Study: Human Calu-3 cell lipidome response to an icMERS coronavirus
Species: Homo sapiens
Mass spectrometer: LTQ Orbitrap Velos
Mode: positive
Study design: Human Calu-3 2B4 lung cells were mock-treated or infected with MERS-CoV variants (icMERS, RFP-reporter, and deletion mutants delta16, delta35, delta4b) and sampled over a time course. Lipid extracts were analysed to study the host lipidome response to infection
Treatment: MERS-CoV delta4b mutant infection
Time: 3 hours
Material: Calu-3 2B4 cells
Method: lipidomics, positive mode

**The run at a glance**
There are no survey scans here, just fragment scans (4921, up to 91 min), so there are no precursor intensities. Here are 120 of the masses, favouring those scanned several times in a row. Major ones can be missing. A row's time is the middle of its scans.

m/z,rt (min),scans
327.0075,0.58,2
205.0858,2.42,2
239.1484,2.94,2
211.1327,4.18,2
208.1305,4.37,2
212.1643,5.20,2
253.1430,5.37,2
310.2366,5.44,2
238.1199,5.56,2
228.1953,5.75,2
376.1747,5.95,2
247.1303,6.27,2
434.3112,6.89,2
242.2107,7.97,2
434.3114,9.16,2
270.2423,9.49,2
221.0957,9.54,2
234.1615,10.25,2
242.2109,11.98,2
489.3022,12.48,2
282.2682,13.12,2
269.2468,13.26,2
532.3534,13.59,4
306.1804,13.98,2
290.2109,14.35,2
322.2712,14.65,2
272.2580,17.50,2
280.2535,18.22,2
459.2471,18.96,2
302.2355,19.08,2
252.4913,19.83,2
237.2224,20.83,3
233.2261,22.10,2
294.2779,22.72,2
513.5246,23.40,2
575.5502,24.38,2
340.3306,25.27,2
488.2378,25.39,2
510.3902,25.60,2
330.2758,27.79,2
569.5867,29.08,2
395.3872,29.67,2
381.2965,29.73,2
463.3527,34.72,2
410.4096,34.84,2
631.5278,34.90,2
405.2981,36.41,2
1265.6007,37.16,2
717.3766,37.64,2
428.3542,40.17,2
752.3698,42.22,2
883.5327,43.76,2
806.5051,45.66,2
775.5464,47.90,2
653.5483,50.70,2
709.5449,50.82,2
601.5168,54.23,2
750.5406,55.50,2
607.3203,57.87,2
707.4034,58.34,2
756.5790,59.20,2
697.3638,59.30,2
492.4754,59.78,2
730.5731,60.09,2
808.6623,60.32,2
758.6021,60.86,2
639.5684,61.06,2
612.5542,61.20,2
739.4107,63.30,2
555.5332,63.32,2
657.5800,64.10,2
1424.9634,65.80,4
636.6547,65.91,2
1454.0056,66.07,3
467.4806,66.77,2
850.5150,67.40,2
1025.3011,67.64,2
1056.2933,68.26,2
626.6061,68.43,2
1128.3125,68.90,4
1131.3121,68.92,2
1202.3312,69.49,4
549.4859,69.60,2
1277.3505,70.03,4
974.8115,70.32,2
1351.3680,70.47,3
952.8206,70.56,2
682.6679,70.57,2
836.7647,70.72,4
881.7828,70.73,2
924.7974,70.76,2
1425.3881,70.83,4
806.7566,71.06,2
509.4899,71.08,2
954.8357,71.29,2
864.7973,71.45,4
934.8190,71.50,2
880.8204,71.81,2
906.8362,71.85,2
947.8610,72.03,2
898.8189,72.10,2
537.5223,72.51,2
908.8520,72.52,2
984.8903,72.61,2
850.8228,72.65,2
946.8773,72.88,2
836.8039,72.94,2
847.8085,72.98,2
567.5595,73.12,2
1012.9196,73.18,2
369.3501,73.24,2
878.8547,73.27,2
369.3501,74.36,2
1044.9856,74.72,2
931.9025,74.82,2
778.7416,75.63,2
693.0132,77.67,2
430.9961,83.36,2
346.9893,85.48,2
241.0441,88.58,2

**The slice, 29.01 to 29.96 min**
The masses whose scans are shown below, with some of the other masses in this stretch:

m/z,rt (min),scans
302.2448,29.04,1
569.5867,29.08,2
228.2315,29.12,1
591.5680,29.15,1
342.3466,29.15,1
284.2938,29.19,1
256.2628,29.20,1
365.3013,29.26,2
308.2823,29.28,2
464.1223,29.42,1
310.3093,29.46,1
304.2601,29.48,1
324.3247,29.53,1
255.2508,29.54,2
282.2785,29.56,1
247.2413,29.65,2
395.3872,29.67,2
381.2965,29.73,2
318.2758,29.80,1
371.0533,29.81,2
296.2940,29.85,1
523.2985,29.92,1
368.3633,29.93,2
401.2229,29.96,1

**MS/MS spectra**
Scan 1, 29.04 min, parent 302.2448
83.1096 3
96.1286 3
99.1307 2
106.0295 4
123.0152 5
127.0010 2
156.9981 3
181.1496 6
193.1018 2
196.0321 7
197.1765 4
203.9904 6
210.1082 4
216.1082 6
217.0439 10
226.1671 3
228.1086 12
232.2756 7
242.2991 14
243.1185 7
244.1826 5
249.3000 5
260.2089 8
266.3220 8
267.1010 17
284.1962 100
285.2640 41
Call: Ion formula C18H33NNaO+; adduct and structure open. This ion alone may not settle the call. Much of the strong signal is not assigned to this ion.

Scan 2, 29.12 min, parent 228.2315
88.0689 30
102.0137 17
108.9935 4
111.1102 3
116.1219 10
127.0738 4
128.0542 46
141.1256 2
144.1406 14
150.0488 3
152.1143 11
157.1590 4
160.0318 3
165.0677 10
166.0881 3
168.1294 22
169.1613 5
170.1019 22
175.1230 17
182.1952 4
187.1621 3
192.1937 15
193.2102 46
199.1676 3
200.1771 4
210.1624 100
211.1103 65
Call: Best ion formula, uncertain: C14H30NO+. Much of the strong signal is not assigned to this ion.

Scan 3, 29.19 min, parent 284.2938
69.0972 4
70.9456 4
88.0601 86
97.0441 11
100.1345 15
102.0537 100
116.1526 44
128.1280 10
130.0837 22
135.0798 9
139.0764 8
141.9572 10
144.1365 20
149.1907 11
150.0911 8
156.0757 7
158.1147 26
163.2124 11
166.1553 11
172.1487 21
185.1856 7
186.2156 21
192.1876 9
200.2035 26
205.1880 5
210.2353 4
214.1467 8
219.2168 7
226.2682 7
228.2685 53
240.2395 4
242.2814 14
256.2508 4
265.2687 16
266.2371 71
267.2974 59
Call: Best ion formula, uncertain: C18H38NO+.

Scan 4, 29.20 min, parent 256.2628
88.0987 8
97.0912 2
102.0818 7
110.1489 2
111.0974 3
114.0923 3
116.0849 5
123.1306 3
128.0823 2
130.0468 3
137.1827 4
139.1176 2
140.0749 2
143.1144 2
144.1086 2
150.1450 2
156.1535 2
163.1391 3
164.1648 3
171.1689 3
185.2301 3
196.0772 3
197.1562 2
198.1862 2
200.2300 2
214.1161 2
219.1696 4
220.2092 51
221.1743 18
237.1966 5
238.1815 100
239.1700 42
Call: Best ion formula, uncertain: C16H34NO+. This scan alone may not settle the call. Much of the strong signal is not assigned to this ion.

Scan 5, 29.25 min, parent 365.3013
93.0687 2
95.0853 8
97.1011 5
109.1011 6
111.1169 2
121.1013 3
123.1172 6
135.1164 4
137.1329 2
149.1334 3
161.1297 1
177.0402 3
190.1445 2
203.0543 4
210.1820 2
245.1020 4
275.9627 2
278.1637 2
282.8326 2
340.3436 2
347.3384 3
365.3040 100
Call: Best ion formula, uncertain: C21H42NaO3+. This ion alone may not settle the call. Confidence 0.74.
Peak assignments: 95.0853: C7H11+; 97.1011: C7H13+; 109.1011: C8H13+; 111.1169: C8H15+; 121.1013: C9H13+; 123.1172: C9H15+; 135.1164: C10H15+; 137.1329: C10H17+; 149.1334: C11H17+; 365.3040: C21H42NaO3+ (precursor)

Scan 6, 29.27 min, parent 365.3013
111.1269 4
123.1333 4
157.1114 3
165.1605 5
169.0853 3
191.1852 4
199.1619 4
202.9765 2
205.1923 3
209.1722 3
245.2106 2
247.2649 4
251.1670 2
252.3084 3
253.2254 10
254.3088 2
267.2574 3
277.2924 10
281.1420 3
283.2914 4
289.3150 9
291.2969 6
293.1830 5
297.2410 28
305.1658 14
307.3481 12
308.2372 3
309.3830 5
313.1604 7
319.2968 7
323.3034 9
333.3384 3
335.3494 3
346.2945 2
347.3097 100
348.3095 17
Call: Best ion formula, uncertain: C21H42NaO3+. This ion alone may not settle the call.

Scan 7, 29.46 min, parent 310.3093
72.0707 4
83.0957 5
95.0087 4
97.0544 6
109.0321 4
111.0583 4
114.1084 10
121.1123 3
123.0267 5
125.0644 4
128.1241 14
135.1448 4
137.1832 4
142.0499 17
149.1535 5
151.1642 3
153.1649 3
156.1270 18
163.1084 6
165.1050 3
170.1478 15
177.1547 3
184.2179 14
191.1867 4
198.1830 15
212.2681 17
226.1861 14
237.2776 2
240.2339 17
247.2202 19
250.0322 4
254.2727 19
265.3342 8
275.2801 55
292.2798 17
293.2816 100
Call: Best ion formula, uncertain: C20H40NO+. Much of the strong signal is not assigned to this ion.

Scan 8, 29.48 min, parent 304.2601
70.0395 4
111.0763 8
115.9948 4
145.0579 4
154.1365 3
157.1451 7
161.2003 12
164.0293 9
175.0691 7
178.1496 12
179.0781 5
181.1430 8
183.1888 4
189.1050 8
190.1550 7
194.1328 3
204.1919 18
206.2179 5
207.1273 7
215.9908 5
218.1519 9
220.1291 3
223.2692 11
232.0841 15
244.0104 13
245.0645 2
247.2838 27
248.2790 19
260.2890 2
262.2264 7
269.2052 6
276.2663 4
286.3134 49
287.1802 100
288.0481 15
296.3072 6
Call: Ion formula C18H35NNaO+; adduct and structure open. This ion alone may not settle the call. Much of the strong signal is not assigned to this ion.

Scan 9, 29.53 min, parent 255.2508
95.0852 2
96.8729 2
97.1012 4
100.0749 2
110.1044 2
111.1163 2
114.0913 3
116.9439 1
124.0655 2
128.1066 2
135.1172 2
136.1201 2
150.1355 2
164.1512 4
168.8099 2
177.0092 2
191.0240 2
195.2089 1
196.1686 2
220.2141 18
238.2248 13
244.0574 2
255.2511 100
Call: Best ion formula, uncertain: C16H32NO+. The selected precursor is its M+1 isotope peak.

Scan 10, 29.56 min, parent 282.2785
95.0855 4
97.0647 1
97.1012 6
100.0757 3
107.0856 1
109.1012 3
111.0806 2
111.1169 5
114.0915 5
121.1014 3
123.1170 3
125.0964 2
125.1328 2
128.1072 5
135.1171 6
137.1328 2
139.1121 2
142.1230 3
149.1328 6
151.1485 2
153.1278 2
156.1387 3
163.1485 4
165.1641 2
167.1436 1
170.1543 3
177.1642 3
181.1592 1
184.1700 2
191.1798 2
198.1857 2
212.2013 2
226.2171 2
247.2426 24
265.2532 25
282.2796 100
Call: A weak lead: FA 18:1 amide, C18H35NO, [M+H]+. Confidence 0.56.
Peak assignments: 95.0855: C7H11+ loss of C11H25NO; 97.0647: C6H9O+ loss of C12H27N; 97.1012: C7H13+ loss of C11H23NO; 100.0757: C5H10NO+ loss of C13H26; 107.0856: C8H11+; 109.1012: C8H13+ loss of C10H23NO; 111.0806: C7H11O+ loss of C11H25N; 111.1169: C8H15+ loss of C10H21NO; 114.0915: C6H12NO+ loss of C12H24; 121.1014: C9H13+; 123.1170: C9H15+ loss of C9H21NO; 125.0964: C8H13O+ loss of C10H23N; 125.1328: C9H17+ loss of C9H19NO; 128.1072: C7H14NO+ loss of C11H22; 135.1171: C10H15+; 137.1328: C10H17+ loss of C8H19NO; 139.1121: C9H15O+ loss of C9H21N; 142.1230: C8H16NO+ loss of C10H20; 149.1328: C11H17+; 151.1485: C11H19+ loss of C7H17NO; 153.1278: C10H17O+ loss of C8H19N; 156.1387: C9H18NO+ loss of C9H18; 165.1641: C12H21+ loss of C6H15NO; 167.1436: C11H19O+ loss of C7H17N; 170.1543: C10H20NO+ loss of C8H16; 181.1592: C12H21O+ loss of C6H15N; 184.1700: C11H22NO+ loss of C7H14; 198.1857: C12H24NO+ loss of C6H12; 212.2013: C13H26NO+ loss of C5H10; 226.2171: C14H28NO+ loss of C4H8; 247.2426: C18H31+ loss of H2O + NH3; 265.2532: C18H33O+ loss of NH3; 282.2796: C18H36NO+ (precursor)

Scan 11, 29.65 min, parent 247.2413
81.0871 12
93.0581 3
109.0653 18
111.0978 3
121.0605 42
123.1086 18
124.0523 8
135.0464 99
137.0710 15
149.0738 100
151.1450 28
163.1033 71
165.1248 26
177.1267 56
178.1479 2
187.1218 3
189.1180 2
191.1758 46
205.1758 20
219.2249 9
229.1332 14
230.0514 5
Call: Ion formula C18H31+; adduct and structure open. This scan alone may not settle the call. Much of the strong signal is not assigned to this ion.

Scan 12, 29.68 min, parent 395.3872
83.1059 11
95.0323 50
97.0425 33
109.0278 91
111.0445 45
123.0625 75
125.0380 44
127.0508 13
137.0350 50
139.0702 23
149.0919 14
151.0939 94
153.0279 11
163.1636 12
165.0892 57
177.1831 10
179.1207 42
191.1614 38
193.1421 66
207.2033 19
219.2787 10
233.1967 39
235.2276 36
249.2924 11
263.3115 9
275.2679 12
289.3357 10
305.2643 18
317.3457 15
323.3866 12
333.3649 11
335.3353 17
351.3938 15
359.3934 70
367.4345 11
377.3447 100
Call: Ion formula C26H51O2+; adduct and structure open. This scan alone may not settle the call. Much of the strong signal is not assigned to this ion.

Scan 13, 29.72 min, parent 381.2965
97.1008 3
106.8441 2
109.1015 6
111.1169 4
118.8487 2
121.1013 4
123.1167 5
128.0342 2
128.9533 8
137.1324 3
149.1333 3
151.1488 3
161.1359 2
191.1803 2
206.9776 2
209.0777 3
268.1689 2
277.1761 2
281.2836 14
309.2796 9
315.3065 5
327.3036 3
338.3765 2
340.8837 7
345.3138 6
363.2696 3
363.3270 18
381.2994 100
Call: Fragments with one fitting formula: 151.1488 C11H19+, 149.1333 C11H17+, 137.1324 C10H17+, 128.0342 C5H6NO3+, 123.1167 C9H15+, 121.1013 C9H13+, 111.1169 C8H15+, 109.1015 C8H13+, 97.1008 C7H13+.

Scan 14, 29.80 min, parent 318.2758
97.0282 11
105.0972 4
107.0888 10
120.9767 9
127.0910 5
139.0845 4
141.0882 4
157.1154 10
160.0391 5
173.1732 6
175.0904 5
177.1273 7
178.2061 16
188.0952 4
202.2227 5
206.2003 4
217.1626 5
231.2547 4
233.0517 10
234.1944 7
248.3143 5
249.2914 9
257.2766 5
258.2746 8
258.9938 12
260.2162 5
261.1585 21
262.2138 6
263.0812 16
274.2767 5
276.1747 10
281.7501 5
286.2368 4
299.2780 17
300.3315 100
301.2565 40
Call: Best ion formula, uncertain: C19H37NNaO+. This ion alone may not settle the call. Much of the strong signal is not assigned to this ion.

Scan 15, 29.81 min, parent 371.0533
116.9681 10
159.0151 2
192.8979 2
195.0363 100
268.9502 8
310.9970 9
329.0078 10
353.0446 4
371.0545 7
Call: Likely metal adduct ion. Confidence 0.78.

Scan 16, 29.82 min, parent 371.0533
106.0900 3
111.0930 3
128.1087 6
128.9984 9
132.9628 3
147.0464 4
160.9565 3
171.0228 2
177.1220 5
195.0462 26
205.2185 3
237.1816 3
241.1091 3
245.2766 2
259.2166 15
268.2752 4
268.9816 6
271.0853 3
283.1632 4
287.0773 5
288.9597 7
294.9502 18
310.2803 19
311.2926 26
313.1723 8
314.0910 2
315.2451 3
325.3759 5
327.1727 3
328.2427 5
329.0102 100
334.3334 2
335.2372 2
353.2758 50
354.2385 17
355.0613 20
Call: Likely metal adduct ion. This scan alone may not settle the call. Confidence 0.76.

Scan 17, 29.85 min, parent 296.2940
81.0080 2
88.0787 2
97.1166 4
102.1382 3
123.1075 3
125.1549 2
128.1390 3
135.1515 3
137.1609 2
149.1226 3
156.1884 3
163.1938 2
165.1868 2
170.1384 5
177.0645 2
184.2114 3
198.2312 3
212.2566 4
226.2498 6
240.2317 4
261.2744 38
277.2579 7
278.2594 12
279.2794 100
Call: Ion formula C19H38NO+; adduct and structure open. This scan alone may not settle the call. Much of the strong signal is not assigned to this ion.

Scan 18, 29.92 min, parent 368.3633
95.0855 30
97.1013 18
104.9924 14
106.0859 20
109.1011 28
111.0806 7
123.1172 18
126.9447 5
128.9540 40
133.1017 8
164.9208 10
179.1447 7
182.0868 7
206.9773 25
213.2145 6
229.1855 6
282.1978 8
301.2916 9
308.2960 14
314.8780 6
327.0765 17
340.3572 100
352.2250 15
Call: Fragments with one fitting formula: 133.1017 C10H13+, 123.1172 C9H15+, 111.0806 C7H11O+, 109.1011 C8H13+, 106.0859 C4H12NO2+, 97.1013 C7H13+, 95.0855 C7H11+.

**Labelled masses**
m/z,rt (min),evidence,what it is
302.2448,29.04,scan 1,probably C18H33NNaO+ (the spectrum may be mixed)
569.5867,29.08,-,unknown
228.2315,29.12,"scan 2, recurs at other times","tentatively C14H30NO+ (the spectrum may be mixed) (perhaps background, or a peak's tail)"
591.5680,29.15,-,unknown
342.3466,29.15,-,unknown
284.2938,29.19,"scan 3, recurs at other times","tentatively C18H38NO+ (perhaps background, or a peak's tail)"
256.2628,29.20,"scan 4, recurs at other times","tentatively C16H34NO+ (the spectrum may be mixed) (perhaps background, or a peak's tail)"
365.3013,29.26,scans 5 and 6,tentatively C21H42NaO3+
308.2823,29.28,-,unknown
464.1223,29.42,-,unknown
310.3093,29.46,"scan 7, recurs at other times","tentatively C20H40NO+ (the spectrum may be mixed) (perhaps background, or a peak's tail)"
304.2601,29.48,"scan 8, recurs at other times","probably C18H35NNaO+ (the spectrum may be mixed) (perhaps background, or a peak's tail)"
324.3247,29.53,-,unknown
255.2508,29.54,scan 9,perhaps an isotope peak of C16H32NO+
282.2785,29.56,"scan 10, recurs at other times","tentatively FA 18:1 amide, C18H35NO [M+H]+, usually a lab contaminant (perhaps background, or a peak's tail)"
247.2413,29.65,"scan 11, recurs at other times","probably C18H31+ (the spectrum may be mixed) (perhaps background, or a peak's tail)"
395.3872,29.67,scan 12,probably C26H51O2+ (the spectrum may be mixed)
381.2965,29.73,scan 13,unknown
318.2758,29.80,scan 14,tentatively C19H37NNaO+ (the spectrum may be mixed)
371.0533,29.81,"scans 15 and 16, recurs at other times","probably a metal adduct ion (perhaps background, or a peak's tail)"
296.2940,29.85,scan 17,probably C19H38NO+ (the spectrum may be mixed)
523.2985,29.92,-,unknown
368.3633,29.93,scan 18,unknown
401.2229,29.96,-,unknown